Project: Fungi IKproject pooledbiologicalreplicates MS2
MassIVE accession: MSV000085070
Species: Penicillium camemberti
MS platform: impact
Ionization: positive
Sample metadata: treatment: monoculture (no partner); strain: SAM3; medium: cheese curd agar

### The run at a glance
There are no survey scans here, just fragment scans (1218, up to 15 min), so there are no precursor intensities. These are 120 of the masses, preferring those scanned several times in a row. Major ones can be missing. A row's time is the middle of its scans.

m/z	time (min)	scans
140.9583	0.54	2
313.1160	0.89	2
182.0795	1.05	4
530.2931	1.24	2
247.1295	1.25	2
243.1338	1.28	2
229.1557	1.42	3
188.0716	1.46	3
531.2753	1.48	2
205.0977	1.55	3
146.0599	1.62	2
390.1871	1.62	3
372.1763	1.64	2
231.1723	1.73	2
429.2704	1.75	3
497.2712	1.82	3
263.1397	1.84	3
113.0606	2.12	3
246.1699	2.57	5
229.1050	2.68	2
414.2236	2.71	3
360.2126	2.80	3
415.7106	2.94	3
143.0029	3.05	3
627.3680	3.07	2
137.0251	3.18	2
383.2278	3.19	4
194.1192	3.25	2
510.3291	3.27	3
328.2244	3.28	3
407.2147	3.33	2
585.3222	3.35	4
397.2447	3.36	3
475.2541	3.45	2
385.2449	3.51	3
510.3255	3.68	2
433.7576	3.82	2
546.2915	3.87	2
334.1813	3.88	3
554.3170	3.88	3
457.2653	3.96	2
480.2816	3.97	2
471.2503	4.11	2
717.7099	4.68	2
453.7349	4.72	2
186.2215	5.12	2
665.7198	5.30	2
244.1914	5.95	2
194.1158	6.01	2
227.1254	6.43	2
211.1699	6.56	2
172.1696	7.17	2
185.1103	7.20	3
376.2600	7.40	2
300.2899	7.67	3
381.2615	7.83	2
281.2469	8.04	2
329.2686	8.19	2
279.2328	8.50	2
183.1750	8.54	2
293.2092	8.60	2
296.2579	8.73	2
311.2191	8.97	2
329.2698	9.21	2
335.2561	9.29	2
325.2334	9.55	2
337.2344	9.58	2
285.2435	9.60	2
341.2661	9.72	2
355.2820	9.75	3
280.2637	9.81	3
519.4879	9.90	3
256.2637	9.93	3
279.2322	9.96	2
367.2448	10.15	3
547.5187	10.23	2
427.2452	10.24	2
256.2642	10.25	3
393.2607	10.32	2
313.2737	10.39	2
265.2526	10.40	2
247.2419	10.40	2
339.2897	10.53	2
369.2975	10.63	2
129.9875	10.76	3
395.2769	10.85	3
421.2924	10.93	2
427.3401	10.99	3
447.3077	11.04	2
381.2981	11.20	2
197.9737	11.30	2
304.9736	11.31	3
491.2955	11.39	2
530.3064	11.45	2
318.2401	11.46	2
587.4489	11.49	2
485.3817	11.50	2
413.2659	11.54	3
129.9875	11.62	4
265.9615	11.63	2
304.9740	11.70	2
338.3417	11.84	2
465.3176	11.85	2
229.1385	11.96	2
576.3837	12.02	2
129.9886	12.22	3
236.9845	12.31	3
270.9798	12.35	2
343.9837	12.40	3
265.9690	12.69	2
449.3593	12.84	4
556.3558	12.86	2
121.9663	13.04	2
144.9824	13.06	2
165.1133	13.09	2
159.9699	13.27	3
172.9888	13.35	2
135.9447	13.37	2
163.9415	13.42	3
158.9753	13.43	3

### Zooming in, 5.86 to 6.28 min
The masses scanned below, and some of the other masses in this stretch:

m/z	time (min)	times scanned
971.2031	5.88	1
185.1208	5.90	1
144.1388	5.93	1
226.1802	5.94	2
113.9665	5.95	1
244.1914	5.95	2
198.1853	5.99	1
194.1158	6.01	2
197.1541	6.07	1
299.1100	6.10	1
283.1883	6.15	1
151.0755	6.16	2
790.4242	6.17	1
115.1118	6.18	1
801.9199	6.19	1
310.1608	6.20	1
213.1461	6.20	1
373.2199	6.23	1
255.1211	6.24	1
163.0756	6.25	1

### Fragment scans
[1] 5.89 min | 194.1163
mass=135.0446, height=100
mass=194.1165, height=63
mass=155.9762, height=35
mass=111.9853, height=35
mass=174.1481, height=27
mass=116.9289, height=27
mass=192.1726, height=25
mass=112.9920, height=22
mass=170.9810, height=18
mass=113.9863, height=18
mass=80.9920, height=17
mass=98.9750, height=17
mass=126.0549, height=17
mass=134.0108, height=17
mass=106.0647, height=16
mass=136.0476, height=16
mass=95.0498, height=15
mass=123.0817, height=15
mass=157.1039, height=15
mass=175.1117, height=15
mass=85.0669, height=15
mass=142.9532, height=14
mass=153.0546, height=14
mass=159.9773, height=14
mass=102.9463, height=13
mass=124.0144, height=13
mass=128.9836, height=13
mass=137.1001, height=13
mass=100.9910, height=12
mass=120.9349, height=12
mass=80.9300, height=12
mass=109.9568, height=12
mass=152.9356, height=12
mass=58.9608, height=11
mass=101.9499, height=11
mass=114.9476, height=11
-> Losses from the precursor: C5H8 to 126.0549. Small ions: 95.0498 C6H7O+.

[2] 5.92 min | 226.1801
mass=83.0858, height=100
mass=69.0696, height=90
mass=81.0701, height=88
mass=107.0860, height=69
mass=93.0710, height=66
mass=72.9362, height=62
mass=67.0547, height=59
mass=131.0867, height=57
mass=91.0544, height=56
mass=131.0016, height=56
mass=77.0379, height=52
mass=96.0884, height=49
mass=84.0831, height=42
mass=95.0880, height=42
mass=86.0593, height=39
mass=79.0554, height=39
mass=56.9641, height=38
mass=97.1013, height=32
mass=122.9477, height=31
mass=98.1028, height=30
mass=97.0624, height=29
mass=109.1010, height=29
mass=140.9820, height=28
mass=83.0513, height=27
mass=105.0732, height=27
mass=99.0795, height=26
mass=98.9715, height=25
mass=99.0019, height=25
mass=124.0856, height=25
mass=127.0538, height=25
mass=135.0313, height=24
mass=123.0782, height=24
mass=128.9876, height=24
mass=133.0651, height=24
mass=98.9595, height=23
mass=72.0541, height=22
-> Tentative composition C13H24NO2+. Some main peaks are unassigned, so the spectrum may be mixed.

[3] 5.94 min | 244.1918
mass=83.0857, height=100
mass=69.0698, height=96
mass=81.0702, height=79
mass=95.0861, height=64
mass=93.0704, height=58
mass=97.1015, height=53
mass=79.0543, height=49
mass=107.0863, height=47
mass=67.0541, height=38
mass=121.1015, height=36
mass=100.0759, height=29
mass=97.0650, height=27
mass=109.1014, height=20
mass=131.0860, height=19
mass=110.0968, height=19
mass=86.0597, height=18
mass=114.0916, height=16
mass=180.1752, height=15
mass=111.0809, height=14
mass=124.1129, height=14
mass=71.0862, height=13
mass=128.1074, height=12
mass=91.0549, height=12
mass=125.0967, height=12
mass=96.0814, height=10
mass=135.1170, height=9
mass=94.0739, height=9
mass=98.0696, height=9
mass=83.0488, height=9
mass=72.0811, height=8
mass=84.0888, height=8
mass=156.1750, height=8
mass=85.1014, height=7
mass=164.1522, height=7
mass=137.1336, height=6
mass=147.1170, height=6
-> Ion C13H26NO3+, likely [M+H]+ of C13H25NO3; structure open. Confidence 0.94.
Chance of each structure for C13H25NO3 [M+H]+:
13-amino-13-oxotridecanoic acid, NC(=O)CCCCCCCCCCCC(=O)O (in silico), p=15%
other, p=85%
Peak formulas, by exact mass:
67.0541 C5H7+
69.0698 C5H9+
71.0862 C5H11+
72.0811 C4H10N+
79.0543 C6H7+
81.0702 C6H9+
83.0488 C5H7O+
83.0857 C6H11+
85.1014 C6H13+
86.0597 C4H8NO+
91.0549 C7H7+
93.0704 C7H9+
95.0861 C7H11+
96.0814 C6H10N+
97.0650 C6H9O+
97.1015 C7H13+
100.0759 C5H10NO+
107.0863 C8H11+
109.1014 C8H13+
110.0968 C7H12N+
111.0809 C7H11O+
114.0916 C6H12NO+
121.1015 C9H13+
124.1129 C8H14N+
125.0967 C8H13O+
128.1074 C7H14NO+
131.0860 C10H11+
135.1170 C10H15+
137.1336 C10H17+
147.1170 C11H15+
156.1750 C10H22N+ loss of C3H4O3
180.1752 C12H22N+ loss of CH2O2 + H2O

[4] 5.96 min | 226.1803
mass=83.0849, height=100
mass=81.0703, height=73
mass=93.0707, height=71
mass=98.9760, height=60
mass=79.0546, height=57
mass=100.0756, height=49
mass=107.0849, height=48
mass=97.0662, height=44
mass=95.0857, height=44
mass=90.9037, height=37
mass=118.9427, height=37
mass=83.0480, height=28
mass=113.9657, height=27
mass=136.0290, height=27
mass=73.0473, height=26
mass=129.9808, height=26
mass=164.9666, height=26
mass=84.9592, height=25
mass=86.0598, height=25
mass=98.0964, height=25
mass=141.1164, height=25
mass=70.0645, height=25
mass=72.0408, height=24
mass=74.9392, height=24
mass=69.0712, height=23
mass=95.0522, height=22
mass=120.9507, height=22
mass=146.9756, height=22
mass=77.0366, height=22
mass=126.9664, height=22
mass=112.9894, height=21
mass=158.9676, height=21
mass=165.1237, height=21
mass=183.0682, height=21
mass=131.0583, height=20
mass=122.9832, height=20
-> Ion C13H24NO2+, likely [M+H]+ of C13H23NO2; structure open. Some main peaks are unassigned, so the spectrum may be mixed.

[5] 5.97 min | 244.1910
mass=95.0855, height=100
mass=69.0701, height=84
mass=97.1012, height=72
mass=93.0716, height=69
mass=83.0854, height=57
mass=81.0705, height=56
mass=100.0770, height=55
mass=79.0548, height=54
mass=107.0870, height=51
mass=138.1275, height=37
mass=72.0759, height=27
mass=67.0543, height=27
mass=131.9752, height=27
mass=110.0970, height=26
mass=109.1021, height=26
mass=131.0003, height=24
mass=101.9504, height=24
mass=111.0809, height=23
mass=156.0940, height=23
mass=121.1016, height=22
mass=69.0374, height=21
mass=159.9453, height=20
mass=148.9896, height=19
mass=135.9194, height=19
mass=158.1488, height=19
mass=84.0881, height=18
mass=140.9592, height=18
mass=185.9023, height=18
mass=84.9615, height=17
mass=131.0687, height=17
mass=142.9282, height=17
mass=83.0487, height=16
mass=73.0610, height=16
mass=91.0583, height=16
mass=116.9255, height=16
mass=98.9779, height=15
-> Ion C13H26NO3+, likely [M+H]+ of C13H25NO3; structure open. Confidence 0.75.
Peak formulas, by exact mass:
67.0543 C5H7+
69.0701 C5H9+
79.0548 C6H7+
81.0705 C6H9+
83.0487 C5H7O+
83.0854 C6H11+
95.0855 C7H11+
97.1012 C7H13+
100.0770 C5H10NO+
107.0870 C8H11+
109.1021 C8H13+
110.0970 C7H12N+
111.0809 C7H11O+
121.1016 C9H13+
138.1275 C9H16N+

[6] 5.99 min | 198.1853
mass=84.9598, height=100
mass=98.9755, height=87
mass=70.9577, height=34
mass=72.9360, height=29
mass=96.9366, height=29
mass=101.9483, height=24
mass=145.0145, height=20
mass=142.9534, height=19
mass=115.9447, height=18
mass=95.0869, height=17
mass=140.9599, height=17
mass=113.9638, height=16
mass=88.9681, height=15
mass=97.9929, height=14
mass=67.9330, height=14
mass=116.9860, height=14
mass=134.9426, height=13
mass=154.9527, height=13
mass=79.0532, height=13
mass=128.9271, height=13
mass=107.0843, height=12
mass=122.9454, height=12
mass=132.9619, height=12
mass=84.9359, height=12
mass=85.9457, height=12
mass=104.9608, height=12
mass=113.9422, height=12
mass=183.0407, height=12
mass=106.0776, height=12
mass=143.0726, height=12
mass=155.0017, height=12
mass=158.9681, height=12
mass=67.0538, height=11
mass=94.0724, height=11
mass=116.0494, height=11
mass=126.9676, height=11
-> Tentative composition C12H24NO+. Some main peaks are unassigned, so the spectrum may be mixed.

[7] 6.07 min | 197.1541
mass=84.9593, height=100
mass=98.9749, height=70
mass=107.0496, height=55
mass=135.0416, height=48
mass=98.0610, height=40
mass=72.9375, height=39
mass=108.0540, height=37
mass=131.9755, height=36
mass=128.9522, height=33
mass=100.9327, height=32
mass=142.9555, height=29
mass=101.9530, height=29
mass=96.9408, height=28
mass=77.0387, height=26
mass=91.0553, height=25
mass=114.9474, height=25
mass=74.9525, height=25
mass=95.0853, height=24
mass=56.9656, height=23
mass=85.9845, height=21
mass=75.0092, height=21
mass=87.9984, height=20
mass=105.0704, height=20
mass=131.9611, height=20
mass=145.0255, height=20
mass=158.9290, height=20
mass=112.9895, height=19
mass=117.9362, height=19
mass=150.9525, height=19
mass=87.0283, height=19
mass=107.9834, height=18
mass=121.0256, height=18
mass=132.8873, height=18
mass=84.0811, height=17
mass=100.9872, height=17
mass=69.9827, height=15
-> Small ions: 95.0853 C7H11+.

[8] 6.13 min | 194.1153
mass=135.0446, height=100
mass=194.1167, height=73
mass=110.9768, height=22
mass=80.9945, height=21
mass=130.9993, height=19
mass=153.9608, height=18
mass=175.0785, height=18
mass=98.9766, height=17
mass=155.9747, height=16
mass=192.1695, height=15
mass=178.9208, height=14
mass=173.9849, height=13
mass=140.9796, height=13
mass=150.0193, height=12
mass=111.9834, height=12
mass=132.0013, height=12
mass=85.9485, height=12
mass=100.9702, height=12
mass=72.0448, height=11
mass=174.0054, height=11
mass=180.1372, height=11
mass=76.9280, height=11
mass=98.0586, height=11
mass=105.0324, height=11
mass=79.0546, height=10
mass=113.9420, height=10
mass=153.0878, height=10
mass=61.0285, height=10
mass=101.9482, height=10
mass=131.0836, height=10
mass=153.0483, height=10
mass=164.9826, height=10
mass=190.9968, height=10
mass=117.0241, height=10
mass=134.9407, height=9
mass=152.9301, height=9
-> Small ions: 72.0448 C3H6NO+, 61.0285 C2H5O2+.

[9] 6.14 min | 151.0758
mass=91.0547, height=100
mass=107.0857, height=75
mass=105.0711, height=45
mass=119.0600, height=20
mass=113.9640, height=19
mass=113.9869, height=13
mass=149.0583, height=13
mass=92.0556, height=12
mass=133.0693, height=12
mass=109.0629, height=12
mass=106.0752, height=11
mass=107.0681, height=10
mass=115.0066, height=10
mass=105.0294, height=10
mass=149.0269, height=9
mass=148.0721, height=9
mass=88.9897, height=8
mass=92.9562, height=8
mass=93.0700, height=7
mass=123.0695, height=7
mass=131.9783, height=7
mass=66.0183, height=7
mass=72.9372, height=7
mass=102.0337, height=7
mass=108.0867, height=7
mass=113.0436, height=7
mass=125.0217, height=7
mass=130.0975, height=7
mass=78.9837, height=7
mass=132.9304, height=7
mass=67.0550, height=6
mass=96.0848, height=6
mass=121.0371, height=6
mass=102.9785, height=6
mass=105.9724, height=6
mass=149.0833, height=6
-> Ion C9H11O2+, likely [M+H]+ of C9H10O2; structure open. Confidence 0.73.
Chance of each structure for C9H10O2 [M+H]+:
Hydrocinnamic acid, O=C(O)CCc1ccccc1, p=10%
Phenethyl formate, O=COCCc1ccccc1, p=5%
1-Phenylethyl formate, CC(OC=O)c1ccccc1, p=5%
other, p=80%
Peak formulas, by exact mass:
67.0550 C5H7+ loss of C4H4O2
91.0547 C7H7+ loss of C2H4O2
93.0700 C7H9+ loss of C2H2O2
105.0711 C8H9+ loss of CH2O2
107.0857 C8H11+ loss of CO2

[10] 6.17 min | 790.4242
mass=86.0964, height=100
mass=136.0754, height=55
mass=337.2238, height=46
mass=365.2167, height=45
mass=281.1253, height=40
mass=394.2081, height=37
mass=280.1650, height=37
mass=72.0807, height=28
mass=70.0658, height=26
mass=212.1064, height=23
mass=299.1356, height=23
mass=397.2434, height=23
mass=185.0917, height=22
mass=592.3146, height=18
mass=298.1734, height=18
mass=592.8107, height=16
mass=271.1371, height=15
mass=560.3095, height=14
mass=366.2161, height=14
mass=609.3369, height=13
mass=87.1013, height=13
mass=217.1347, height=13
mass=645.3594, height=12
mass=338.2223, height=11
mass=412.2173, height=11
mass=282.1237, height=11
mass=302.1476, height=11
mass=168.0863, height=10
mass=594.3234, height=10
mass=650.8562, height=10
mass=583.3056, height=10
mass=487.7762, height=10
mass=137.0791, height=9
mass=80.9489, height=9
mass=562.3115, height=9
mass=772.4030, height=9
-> Small ions: 86.0964 C5H12N+, 72.0807 C4H10N+, 70.0658 C4H8N+.

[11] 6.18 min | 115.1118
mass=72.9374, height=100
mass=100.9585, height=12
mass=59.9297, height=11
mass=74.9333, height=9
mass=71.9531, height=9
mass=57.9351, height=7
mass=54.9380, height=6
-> Ion C7H15O+, likely [M+H]+ of C7H14O; structure open. Some main peaks are unassigned, so the spectrum may be mixed.

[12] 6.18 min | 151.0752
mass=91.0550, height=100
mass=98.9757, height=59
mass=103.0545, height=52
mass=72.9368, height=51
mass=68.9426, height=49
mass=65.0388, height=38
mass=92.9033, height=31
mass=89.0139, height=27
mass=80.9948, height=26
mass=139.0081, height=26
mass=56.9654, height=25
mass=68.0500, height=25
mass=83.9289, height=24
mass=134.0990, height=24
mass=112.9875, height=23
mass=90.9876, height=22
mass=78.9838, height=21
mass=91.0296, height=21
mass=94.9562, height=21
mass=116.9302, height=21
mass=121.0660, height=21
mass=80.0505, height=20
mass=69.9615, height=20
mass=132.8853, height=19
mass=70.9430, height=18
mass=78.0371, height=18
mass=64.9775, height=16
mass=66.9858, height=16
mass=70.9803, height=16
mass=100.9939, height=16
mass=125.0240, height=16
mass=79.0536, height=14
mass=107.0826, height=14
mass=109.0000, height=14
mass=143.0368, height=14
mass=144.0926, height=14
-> The ion is C9H11O2+. Some main peaks are unassigned, so the spectrum may be mixed.

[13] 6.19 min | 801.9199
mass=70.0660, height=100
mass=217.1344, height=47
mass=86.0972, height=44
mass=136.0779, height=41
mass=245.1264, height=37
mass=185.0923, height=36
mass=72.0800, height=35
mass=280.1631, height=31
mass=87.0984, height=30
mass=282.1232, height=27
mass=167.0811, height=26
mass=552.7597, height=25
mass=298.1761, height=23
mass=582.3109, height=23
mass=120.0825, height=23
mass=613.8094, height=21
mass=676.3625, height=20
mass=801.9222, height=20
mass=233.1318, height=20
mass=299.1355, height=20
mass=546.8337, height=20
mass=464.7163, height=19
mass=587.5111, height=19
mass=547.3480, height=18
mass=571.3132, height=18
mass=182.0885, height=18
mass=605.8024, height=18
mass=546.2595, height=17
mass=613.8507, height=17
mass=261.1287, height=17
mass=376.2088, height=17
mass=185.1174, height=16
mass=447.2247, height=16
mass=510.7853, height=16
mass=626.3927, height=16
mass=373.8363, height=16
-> Small ions: 86.0972 C5H12N+, 72.0800 C4H10N+, 70.0660 C4H8N+.

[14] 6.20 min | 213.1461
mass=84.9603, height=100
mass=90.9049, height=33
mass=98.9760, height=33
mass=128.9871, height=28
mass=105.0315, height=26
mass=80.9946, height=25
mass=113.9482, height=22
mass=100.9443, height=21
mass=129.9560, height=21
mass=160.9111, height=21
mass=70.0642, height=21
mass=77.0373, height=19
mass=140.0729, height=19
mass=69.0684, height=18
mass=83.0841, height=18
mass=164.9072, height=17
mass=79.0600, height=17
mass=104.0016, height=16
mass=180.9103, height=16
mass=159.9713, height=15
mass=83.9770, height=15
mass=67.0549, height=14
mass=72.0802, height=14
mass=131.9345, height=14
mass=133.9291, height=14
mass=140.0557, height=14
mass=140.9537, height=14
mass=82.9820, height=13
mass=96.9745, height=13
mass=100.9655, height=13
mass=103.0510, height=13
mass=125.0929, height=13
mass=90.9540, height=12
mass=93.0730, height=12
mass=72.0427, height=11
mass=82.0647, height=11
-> Unknown.

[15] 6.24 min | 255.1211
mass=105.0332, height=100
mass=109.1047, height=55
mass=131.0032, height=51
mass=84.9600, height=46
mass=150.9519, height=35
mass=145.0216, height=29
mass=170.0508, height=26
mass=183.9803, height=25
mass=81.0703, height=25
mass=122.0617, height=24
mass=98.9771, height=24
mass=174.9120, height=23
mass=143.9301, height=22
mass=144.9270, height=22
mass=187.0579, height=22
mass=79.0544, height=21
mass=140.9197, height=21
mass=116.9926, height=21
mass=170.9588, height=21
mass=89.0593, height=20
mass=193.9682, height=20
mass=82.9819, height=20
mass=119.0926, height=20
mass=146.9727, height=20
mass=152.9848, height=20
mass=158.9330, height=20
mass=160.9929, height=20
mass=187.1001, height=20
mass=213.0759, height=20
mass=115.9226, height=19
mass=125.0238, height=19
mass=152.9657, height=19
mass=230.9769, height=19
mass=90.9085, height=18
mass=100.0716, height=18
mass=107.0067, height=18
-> Losses from the precursor: C3H6 to 213.0759, C5H8 to 187.0579. Small ions: 89.0593 C4H9O2+, 81.0703 C6H9+, 79.0544 C6H7+.

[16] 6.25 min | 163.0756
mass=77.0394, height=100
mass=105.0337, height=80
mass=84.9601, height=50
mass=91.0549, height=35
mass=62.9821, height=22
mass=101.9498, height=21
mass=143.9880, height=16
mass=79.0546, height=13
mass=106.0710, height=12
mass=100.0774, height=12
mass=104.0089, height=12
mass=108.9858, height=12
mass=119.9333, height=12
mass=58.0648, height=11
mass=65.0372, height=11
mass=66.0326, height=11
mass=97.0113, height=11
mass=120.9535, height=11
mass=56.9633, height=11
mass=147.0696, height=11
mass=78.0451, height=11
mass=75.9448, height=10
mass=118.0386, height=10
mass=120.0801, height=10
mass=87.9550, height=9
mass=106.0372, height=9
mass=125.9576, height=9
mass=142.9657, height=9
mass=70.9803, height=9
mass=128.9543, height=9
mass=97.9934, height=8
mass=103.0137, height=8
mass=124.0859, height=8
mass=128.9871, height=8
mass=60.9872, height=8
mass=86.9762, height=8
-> Ion C10H11O2+, likely [M+H]+ of C10H10O2; structure open.

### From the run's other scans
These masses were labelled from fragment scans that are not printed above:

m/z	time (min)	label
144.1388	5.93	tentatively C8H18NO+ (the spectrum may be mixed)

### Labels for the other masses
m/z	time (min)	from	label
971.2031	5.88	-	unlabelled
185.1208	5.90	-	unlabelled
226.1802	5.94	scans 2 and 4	probably C13H23NO2 [M+H]+ (the spectrum may be mixed)
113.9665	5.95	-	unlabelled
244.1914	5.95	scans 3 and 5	probably C13H25NO3 [M+H]+
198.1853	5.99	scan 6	tentatively C12H24NO+ (the spectrum may be mixed)
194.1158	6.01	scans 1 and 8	unlabelled
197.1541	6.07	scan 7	unlabelled
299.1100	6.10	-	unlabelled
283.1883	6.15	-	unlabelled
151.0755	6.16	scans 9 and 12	probably C9H10O2 [M+H]+
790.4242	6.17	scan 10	unlabelled
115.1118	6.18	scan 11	probably C7H14O [M+H]+ (the spectrum may be mixed)
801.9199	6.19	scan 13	unlabelled
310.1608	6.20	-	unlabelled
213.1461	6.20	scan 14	unlabelled
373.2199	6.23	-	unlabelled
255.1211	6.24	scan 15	unlabelled
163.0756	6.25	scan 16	probably C10H10O2 [M+H]+